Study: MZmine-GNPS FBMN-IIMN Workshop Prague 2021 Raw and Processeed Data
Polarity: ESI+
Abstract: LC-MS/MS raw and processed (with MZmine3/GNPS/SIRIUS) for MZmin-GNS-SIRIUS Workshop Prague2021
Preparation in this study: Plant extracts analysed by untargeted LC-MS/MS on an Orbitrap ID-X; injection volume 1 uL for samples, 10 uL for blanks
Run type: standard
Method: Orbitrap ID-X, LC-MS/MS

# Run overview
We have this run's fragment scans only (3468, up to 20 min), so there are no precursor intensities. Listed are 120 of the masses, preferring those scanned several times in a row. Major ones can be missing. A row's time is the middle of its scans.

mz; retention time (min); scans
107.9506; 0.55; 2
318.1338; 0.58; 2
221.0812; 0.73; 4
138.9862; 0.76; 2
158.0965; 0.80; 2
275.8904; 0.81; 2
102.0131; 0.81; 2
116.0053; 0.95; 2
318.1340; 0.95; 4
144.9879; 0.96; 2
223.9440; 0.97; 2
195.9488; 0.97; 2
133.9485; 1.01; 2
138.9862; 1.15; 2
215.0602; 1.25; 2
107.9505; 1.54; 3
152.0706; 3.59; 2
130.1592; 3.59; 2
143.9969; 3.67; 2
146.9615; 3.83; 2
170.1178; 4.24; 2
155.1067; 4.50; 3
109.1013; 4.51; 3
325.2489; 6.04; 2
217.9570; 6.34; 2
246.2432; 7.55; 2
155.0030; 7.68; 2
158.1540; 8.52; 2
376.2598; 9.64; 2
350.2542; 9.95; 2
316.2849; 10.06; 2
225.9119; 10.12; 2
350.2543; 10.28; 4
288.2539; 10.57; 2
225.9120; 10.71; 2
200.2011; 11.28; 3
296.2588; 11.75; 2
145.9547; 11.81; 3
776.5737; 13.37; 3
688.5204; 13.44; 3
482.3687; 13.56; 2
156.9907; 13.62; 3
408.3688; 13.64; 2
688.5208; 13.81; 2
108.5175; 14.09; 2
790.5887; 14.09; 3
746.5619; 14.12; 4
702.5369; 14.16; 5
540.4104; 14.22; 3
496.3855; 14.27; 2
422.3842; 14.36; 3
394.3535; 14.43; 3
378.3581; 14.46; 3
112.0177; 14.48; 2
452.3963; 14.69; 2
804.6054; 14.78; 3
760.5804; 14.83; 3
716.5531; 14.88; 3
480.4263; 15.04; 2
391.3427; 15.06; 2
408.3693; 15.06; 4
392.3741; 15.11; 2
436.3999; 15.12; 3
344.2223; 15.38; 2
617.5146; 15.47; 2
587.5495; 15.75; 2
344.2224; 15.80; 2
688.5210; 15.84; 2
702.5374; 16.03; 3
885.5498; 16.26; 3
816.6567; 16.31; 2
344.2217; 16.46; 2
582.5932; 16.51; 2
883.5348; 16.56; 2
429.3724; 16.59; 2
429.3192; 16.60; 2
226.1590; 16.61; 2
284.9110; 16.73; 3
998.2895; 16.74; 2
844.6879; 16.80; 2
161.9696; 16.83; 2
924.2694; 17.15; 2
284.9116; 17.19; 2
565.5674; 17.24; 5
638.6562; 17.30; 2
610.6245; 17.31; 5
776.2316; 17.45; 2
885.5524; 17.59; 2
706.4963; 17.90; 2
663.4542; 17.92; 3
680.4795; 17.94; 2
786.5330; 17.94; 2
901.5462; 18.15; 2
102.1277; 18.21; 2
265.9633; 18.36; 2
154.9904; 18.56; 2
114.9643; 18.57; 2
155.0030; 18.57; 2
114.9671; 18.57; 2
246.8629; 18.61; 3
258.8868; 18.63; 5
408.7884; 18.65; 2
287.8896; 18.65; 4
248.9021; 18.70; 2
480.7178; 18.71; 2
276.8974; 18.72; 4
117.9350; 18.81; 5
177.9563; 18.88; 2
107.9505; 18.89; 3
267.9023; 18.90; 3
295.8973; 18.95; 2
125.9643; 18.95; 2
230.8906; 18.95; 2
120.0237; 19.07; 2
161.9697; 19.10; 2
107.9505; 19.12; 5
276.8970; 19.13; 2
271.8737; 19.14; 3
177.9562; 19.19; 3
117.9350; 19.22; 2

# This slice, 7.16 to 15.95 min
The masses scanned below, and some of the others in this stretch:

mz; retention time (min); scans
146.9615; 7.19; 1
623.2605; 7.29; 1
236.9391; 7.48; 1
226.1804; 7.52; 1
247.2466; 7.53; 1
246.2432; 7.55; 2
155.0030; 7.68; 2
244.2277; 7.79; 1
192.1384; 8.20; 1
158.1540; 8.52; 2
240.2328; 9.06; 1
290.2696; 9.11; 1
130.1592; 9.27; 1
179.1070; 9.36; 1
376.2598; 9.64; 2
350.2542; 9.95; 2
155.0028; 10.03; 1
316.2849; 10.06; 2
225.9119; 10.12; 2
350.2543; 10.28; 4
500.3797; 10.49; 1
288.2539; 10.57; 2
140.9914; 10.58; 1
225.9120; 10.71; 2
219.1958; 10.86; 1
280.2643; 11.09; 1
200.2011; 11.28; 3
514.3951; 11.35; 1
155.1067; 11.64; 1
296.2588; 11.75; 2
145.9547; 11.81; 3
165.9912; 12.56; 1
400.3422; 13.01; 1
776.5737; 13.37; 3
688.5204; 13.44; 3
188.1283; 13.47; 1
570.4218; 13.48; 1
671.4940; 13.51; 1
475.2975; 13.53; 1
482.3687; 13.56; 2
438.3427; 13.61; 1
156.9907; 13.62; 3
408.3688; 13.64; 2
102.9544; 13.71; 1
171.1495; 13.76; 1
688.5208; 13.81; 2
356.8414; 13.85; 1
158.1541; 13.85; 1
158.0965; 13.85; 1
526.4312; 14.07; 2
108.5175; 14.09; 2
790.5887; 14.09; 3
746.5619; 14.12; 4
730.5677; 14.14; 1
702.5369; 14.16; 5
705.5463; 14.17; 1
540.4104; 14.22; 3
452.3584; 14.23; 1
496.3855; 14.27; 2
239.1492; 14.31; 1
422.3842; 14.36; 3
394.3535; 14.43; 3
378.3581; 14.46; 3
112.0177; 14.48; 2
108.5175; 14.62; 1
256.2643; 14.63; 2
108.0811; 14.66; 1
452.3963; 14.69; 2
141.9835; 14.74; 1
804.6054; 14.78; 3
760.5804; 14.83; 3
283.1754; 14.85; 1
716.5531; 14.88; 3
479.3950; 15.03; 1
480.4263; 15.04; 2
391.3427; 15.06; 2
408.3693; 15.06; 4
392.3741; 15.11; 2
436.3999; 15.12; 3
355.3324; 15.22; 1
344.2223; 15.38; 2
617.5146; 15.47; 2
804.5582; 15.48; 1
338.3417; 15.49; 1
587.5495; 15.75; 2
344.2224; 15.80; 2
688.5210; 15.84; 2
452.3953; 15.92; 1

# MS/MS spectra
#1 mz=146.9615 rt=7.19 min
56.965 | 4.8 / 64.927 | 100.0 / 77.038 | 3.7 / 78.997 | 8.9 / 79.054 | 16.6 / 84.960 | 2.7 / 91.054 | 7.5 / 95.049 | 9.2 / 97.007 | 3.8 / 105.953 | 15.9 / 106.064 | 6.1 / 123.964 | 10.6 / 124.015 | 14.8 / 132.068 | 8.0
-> Unassigned.

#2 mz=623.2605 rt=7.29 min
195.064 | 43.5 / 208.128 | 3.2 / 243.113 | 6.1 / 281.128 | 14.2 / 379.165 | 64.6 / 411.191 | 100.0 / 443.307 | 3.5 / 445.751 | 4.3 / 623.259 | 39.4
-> Ion C33H39N2O10+, likely [M+H]+ of C33H38N2O10; structure open. Class: Corynanthean-type alkaloids.
Possible structures for C33H38N2O10 [M+H]+ (probability): COC(=O)C1C2CC3c4[nH]c5cc(OC)c(O)cc5c4C=CN3CC2CC(OC(=O)c2cc(OC)c(OC)c(OC)c2)C1OC (in silico) (0.05) | COC(=O)C1C2CC3c4[nH]c5cc(OC)cc(O)c5c4C=CN3CC2CC(OC(=O)c2cc(OC)c(OC)c(OC)c2)C1OC (in silico) (0.03) | COC(=O)C1C2CC3c4[nH]c5c(O)c(OC)ccc5c4C=CN3CC2CC(OC(=O)c2cc(OC)c(OC)c(OC)c2)C1OC (in silico) (0.03) | none of these (0.89)
Fragment ions: 623.259: C33H39N2O10+ precursor | 411.191: C23H27N2O5+ | 379.165: C22H23N2O4+ | 281.128: C17H17N2O2+ | 243.113: C14H15N2O2+ | 195.064: C10H11O4+

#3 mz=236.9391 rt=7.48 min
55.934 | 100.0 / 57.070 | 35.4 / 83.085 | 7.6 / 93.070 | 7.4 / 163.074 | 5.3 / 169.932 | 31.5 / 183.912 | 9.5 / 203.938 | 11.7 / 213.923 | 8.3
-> Reads as inorganic or metal-containing ion.

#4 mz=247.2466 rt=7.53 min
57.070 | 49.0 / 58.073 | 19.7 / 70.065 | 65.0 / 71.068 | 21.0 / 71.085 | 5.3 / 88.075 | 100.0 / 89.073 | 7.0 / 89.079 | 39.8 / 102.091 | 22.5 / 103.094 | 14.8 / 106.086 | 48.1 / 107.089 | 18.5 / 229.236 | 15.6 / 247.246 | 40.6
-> Composition C14H32NO2+; not identified further. The selected precursor is its M+1 isotope peak.

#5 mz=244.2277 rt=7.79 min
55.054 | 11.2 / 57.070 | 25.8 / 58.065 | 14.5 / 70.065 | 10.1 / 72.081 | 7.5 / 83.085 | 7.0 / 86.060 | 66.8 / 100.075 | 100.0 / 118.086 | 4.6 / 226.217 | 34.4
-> Ion C14H30NO2+, likely [M+H]+ of C14H29NO2; structure open.
Fragment ions: 226.217: C14H28NO+ | 118.086: C5H12NO2+ | 100.075: C5H10NO+ | 86.060: C4H8NO+ | 83.085: C6H11+ | 72.081: C4H10N+ | 70.065: C4H8N+ | 58.065: C3H8N+ | 57.070: C4H9+ | 55.054: C4H7+

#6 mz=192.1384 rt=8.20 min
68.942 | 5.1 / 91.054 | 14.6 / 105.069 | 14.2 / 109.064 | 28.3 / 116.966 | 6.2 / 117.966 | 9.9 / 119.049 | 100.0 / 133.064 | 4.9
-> Composition C12H18NO+; not identified further. Class: Benzene and substituted derivatives.
Fragment ions: 133.064: C9H9O+ | 119.049: C8H7O+ | 109.064: C7H9O+ | 105.069: C8H9+ | 91.054: C7H7+

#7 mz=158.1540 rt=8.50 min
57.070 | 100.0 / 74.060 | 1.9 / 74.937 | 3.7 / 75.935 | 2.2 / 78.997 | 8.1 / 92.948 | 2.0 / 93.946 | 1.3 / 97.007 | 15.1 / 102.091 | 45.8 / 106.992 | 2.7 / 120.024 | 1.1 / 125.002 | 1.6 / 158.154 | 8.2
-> Ion C9H20NO+, likely [M+H]+ of C9H19NO; structure open.
Fragment ions: 158.154: C9H20NO+ precursor | 102.091: C5H12NO+ | 57.070: C4H9+

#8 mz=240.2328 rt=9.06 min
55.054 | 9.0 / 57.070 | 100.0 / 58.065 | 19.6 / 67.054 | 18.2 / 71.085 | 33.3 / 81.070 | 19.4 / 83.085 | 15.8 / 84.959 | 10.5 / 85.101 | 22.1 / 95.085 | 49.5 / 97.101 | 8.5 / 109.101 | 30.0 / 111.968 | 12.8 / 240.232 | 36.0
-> Composition C15H30NO+; not identified further.
Possible structures for C15H31NO2 [M+H-H2O]+ (probability): Lauric isopropanolamide, CCCCCCCCCCCC(=O)NCC(C)O (0.15) | N-(3-hydroxypropyl)dodecanamide, CCCCCCCCCCCC(=O)NCCCO (0.08) | none of these (0.77)
Fragment ions: 240.232: C15H30NO+ precursor | 109.101: C8H13+ | 97.101: C7H13+ | 95.085: C7H11+ | 85.101: C6H13+ | 83.085: C6H11+ | 81.070: C6H9+ | 71.085: C5H11+ | 67.054: C5H7+ | 58.065: C3H8N+ | 57.070: C4H9+ | 55.054: C4H7+

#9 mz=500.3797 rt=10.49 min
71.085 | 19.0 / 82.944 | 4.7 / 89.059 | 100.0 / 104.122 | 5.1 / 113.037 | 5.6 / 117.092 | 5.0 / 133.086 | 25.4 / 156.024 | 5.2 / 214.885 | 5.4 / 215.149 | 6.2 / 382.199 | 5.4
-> Ion C24H54NO9+, likely [M+NH4]+ of C24H50O9; structure open. Class: Organooxygen compounds.
Fragment ions: 133.086: C6H13O3+ | 117.092: C6H13O2+ | 89.059: C4H9O2+ | 71.085: C5H11+

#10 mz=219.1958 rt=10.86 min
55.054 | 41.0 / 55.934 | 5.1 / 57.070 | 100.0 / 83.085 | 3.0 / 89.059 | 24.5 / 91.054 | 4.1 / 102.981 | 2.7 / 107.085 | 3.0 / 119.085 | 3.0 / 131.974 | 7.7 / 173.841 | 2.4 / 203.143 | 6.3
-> Ion C12H27O3+, likely [M+H]+ of C12H26O3; structure open. Class: Organooxygen compounds.
Possible structures for C12H26O3 [M+H]+ (probability): 1-[2-(2-butoxyethoxy)ethoxy]butane, CCCCOCCOCCOCCCC (0.16) | 2-(2-octoxyethoxy)ethanol, CCCCCCCCOCCOCCO (0.03) | none of these (0.81)
Fragment ions: 57.070: C4H9+ | 55.054: C4H7+

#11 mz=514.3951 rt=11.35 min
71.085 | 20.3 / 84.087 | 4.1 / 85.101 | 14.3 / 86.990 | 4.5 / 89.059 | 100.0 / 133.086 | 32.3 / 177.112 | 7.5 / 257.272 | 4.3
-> Ion C25H56NO9+, likely [M+NH4]+ of C25H52O9; structure open. Class: Organooxygen compounds.
Possible structures for C25H52O9 [M+NH4]+ (probability): CCCCCCCCCOCCOCCOCCOCCOCCOCCOCCOCCO (0.46) | CC(C)CCCCCCOCCOCCOCCOCCOCCOCCOCCOCCO (in silico) (0.03) | none of these (0.51)
Fragment ions: 177.112: C8H17O4+ | 133.086: C6H13O3+ | 89.059: C4H9O2+ | 85.101: C6H13+ | 71.085: C5H11+

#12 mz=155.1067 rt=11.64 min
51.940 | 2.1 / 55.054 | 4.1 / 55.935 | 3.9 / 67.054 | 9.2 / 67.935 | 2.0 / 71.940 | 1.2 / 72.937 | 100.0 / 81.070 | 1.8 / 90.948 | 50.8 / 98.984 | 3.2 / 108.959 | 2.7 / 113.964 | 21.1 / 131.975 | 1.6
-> Ion formula probably C9H15O2+. This ion alone may not settle the call. Much of the strong signal is not assigned to this ion.

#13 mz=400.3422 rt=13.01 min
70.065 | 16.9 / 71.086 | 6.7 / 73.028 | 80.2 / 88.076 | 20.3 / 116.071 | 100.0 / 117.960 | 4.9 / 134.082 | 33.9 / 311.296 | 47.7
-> Composition C23H46NO4+; not identified further. Class: Fatty Acyls.
Fragment ions: 134.082: C5H12NO3+ | 116.071: C5H10NO2+ | 88.076: C4H10NO+ | 73.028: C3H5O2+ | 71.086: C5H11+ | 70.065: C4H8N+

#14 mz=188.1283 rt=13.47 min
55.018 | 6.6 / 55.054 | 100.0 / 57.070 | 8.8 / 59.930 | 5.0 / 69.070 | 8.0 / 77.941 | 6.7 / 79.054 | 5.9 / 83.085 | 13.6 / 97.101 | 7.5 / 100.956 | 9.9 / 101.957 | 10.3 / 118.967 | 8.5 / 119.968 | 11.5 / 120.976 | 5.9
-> Composition C9H18NO3+; not identified further.
Fragment ions: 97.101: C7H13+ | 83.085: C6H11+ | 79.054: C6H7+ | 69.070: C5H9+ | 57.070: C4H9+ | 55.054: C4H7+ | 55.018: C3H3O+

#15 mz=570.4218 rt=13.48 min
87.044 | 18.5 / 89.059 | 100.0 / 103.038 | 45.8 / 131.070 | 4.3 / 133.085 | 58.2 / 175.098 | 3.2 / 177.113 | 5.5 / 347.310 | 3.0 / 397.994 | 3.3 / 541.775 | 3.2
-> Ion C28H60NO10+, likely [M+NH4]+ of C28H56O10; structure open. Class: Carboxylic acids and derivatives.
Possible structures for C28H56O10 [M+NH4]+ (probability): CCCCCCCCCCCCOC(=O)COCCOCCOCCOCCOCCOCCOCCO (in silico) (0.12) | CCCCCCCCCCCCOCCOCCOCCOCCOCCOCCOCCOCC(=O)O (0.05) | none of these (0.83)
Fragment ions: 177.113: C8H17O4+ | 133.085: C6H13O3+ | 131.070: C6H11O3+ | 103.038: C4H7O3+ | 89.059: C4H9O2+ | 87.044: C4H7O2+

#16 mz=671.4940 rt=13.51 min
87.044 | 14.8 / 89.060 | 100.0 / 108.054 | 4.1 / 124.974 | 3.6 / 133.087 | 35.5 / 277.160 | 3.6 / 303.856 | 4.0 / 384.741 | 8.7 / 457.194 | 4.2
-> Ion C34H71O12+, likely [M+H]+ of C34H70O12; structure open. Class: Organooxygen compounds.
Possible structures for C34H70O12 [M+H]+ (probability): CCCCCCCCCCCCOCCOCCOCCOCCOCCOCCOCCOCCOCCOCCOCCO (0.46) | none of these (0.54)
Fragment ions: 133.087: C6H13O3+ | 89.060: C4H9O2+ | 87.044: C4H7O2+

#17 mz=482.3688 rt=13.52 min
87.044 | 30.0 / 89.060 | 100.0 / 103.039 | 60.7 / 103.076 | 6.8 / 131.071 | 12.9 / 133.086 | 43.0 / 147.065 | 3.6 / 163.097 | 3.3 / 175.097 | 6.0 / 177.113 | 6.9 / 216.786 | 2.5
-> Ion C24H52NO8+, likely [M+NH4]+ of C24H48O8; structure open. Class: Carboxylic acids and derivatives.
Fragment ions: 175.097: C8H15O4+ | 133.086: C6H13O3+ | 131.071: C6H11O3+ | 103.076: C5H11O2+ | 103.039: C4H7O3+ | 89.060: C4H9O2+ | 87.044: C4H7O2+

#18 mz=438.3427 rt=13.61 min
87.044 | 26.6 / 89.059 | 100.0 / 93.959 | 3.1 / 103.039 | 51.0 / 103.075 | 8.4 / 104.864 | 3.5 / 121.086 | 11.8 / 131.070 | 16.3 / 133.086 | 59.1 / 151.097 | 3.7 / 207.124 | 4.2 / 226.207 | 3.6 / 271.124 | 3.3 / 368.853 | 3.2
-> Ion C22H48NO7+, likely [M+NH4]+ of C22H44O7; structure open. Class: Carboxylic acids and derivatives.
Possible structures for C22H44O7 [M+NH4]+ (probability): CCCCCCCCCCCCOC(=O)COCCOCCOCCOCCO (in silico) (0.12) | 3,6,9,12,15-Pentaoxaheptacosanoicacid, CCCCCCCCCCCCOCCOCCOCCOCCOCC(=O)O (0.05) | none of these (0.83)
Fragment ions: 133.086: C6H13O3+ | 131.070: C6H11O3+ | 121.086: C5H13O3+ | 103.075: C5H11O2+ | 103.039: C4H7O3+ | 89.059: C4H9O2+ | 87.044: C4H7O2+

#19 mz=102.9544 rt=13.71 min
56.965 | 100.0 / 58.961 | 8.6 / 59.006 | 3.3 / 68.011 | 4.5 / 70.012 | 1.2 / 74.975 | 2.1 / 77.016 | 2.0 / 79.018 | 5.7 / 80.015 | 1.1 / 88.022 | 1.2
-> Reads as inorganic or metal-containing ion.

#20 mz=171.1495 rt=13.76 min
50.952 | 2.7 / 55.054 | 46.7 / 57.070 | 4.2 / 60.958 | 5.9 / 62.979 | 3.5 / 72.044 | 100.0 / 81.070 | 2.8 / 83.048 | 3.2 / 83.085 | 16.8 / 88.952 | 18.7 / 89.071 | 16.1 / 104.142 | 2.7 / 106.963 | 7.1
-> Ion C9H19N2O+, likely [M+H]+ of C9H18N2O; structure open. A better scan would help confirm this.
Possible structures for C9H18N2O [M+H]+ (probability): 3-Cyclohexyl-1,1-dimethylurea, CN(C)C(=O)NC1CCCCC1 (0.36) | none of these (0.64)
Fragment ions: 89.071: C3H9N2O+ | 83.085: C6H11+ | 72.044: C3H6NO+ | 57.070: C4H9+ | 55.054: C4H7+

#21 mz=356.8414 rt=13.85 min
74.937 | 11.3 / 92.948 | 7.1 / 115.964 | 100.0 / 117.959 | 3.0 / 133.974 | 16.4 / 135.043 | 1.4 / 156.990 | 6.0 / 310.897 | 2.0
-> Reads as inorganic or metal-containing ion.

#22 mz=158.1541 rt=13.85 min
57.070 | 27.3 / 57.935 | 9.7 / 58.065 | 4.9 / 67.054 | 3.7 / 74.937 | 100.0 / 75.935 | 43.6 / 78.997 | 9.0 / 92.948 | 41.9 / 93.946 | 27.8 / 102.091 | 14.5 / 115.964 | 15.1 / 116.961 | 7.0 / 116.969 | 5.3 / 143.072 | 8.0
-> Ion formula probably C9H20NO+. Much of the strong signal is not assigned to this ion.

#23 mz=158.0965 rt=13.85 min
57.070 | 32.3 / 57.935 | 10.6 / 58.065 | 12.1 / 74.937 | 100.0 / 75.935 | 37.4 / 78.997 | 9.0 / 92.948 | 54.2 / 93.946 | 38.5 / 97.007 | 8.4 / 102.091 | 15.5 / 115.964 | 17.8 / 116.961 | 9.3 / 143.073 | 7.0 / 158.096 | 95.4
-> Ion formula probably C11H12N+. May be an in-source fragment. Much of the strong signal is not assigned to this ion.

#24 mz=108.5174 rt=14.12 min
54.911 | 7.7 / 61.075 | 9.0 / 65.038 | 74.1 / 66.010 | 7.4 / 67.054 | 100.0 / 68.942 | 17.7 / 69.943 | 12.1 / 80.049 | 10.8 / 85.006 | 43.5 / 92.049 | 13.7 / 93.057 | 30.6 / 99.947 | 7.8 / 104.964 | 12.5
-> No annotation.

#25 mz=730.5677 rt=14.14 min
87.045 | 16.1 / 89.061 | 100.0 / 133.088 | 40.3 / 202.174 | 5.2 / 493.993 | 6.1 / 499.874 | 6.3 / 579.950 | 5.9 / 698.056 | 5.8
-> Ion formula probably C37H80NO12+. The call may need more than this one scan.

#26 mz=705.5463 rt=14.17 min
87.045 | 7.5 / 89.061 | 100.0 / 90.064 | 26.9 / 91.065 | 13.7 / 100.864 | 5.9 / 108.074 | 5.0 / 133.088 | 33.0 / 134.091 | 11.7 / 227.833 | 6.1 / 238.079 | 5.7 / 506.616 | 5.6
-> Ion formula probably C34H77N2O12+. This ion alone may not settle the call.

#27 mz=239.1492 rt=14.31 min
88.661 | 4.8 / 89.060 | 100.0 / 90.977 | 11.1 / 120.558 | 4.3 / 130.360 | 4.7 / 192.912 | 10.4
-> [M+H]+ of C10H22O6; best candidate, uncertain: pentaethylene glycol, OCCOCCOCCOCCOCCO.
Possible structures for C10H22O6 [M+H]+ (probability): pentaethylene glycol, OCCOCCOCCOCCOCCO (0.51) | none of these (0.49)
Fragment ions: 89.060: C4H9O2+

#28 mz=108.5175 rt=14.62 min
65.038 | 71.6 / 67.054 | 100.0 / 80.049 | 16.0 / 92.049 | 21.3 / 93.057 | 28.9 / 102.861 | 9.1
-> Not annotated.

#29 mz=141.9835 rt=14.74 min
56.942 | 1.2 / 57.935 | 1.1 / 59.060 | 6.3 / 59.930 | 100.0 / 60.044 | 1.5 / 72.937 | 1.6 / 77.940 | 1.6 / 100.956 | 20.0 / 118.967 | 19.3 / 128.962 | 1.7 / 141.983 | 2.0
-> Reads as inorganic or metal-containing ion.

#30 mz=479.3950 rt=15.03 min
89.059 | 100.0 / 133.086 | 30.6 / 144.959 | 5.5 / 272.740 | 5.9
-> Ion C26H55O7+, likely [M+H]+ of C26H54O7; structure open.
Possible structures for C26H54O7 [M+H]+ (probability): 3,6,9,12,15,18-Hexaoxadotriacontan-1-ol, CCCCCCCCCCCCCCOCCOCCOCCOCCOCCOCCO (0.28) | CCCCCCCCCCOCCOCCOCCOCCOCCOCCCCCCO (0.05) | CCCCCCCCCCOCCOCCOCCOCCOCCOCCOCCCC (0.03) | CCCCCCCCOCCOCCOCCOCCOCCOCCOCCCCCC (0.03) | CCCCCCCCCCCCCCOCOCCCOCCOCCOCCOCCO (0.03) | none of these (0.58)

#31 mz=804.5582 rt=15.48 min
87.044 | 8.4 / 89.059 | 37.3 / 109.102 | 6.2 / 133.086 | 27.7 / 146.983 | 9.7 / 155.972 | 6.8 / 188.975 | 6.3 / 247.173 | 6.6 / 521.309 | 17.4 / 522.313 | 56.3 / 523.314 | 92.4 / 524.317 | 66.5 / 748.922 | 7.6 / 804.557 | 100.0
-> Unassigned.

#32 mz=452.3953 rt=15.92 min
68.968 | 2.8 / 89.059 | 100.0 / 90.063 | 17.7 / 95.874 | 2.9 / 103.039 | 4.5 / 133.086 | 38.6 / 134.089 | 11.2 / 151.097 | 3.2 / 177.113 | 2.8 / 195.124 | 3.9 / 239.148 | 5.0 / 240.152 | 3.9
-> Tentatively CCCCCCCCCCCCCCOCCOCCOCCOCCOCCO or a related isomer (C24H50O6, [M+NH4]+). Class: Organooxygen compounds.
Possible structures for C24H50O6 [M+NH4]+ (probability): CCCCCCCCCCCCCCOCCOCCOCCOCCOCCO (0.42) | none of these (0.58)
Fragment ions: 239.148: C10H23O6+ | 103.039: C4H7O3+

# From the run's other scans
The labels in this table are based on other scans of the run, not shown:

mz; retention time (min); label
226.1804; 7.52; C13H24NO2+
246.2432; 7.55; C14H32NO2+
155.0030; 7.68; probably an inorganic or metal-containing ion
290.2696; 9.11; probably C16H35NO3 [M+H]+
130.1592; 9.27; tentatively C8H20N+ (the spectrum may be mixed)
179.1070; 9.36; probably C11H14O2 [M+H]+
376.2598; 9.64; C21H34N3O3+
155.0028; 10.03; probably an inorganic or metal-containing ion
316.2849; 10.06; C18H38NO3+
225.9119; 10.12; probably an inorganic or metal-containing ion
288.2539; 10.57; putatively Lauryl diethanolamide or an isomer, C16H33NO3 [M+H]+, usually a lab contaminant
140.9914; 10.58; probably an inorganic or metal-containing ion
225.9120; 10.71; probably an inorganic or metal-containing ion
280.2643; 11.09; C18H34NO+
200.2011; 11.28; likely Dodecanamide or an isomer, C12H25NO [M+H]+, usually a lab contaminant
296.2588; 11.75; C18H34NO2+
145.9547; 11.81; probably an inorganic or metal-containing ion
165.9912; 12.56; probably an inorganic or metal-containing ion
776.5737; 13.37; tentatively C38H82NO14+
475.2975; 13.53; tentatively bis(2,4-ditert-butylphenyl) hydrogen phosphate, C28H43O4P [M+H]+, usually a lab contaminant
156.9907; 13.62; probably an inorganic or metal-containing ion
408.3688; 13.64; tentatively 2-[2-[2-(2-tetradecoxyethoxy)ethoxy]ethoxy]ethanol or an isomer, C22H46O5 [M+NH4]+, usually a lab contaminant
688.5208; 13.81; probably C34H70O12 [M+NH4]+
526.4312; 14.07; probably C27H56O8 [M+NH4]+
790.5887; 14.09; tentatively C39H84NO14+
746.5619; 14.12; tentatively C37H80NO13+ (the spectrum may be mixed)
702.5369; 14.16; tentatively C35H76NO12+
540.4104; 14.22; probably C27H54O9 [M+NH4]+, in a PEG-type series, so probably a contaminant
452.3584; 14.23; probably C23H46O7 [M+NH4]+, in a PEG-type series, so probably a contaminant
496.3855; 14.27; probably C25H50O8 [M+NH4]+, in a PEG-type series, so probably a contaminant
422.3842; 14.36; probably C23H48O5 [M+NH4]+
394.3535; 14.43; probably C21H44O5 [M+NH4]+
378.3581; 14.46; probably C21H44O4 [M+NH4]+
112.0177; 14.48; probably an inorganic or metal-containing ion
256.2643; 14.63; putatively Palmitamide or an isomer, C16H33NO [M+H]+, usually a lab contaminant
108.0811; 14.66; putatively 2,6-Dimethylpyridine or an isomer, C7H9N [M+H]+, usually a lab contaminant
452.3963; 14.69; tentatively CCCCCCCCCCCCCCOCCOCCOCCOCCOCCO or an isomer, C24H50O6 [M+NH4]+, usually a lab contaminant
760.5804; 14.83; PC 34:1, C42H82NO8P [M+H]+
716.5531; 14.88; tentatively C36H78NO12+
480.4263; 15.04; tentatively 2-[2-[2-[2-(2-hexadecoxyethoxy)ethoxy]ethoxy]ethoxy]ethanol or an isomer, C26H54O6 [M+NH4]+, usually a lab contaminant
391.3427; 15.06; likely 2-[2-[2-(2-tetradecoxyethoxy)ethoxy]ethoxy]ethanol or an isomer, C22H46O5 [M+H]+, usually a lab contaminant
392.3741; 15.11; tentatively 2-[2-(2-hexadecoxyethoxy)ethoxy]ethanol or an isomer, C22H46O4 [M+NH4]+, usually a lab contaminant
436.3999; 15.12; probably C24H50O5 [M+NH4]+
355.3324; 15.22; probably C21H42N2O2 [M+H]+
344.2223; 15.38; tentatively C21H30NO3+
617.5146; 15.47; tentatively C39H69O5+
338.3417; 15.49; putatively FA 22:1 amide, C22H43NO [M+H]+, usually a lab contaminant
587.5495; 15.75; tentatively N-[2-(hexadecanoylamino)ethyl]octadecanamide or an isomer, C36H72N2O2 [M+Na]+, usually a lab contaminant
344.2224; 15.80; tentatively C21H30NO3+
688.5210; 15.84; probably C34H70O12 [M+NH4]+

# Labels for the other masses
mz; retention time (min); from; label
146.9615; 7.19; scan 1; unknown
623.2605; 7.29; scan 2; probably C33H38N2O10 [M+H]+
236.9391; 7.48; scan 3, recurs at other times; probably an inorganic or metal-containing ion (perhaps background, or a peak's tail)
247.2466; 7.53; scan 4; perhaps an isotope peak of C14H32NO2+
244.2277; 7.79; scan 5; probably C14H29NO2 [M+H]+
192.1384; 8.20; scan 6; C12H18NO+
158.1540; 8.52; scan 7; probably C9H19NO [M+H]+
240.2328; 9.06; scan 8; C15H30NO+
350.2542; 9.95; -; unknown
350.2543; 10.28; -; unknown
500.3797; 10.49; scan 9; probably C24H50O9 [M+NH4]+
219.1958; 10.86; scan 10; probably C12H26O3 [M+H]+
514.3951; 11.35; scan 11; probably C25H52O9 [M+NH4]+
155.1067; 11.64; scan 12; tentatively C9H15O2+ (the spectrum may be mixed)
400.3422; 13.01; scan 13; C23H46NO4+
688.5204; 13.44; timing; probably [M+NH4]+ of the molecule that gives 671.4940 (C34H70O12)
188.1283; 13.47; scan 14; C9H18NO3+
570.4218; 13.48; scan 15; probably C28H56O10 [M+NH4]+
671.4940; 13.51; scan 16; probably C34H70O12 [M+H]+
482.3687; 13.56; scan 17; probably C24H48O8 [M+NH4]+
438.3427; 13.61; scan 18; probably C22H44O7 [M+NH4]+
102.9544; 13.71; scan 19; probably an inorganic or metal-containing ion
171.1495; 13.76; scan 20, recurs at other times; probably C9H18N2O [M+H]+ (perhaps background, or a peak's tail)
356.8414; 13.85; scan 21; probably an inorganic or metal-containing ion
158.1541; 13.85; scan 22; tentatively C9H20NO+ (the spectrum may be mixed)
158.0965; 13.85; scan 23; tentatively C11H12N+ (the spectrum may be mixed)
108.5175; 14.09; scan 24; unknown
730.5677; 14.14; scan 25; tentatively C37H80NO12+
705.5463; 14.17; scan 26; tentatively C34H77N2O12+
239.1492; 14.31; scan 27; tentatively pentaethylene glycol, C10H22O6 [M+H]+, usually a lab contaminant
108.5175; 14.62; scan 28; unknown
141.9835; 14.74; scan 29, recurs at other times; probably an inorganic or metal-containing ion (perhaps background, or a peak's tail)
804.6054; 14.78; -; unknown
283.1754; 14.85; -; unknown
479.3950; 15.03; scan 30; probably C26H54O7 [M+H]+
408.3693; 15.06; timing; probably [M+NH4]+ of the molecule that gives 391.3427 (C22H46O5), usually a lab contaminant
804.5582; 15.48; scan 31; unknown
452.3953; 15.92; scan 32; tentatively CCCCCCCCCCCCCCOCCOCCOCCOCCOCCO or an isomer, C24H50O6 [M+NH4]+, usually a lab contaminant

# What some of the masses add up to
- At 13.51 min, 2 masses probably come from one molecule, C34H70O12: 671.4940 [M+H]+ and 688.5204 [M+NH4]+.
- At 15.06 min, 2 masses probably come from one molecule, likely 2-[2-[2-(2-tetradecoxyethoxy)ethoxy]ethoxy]ethanol or an isomer (C22H46O5), usually a lab contaminant: 391.3427 [M+H]+ and 408.3693 [M+NH4]+.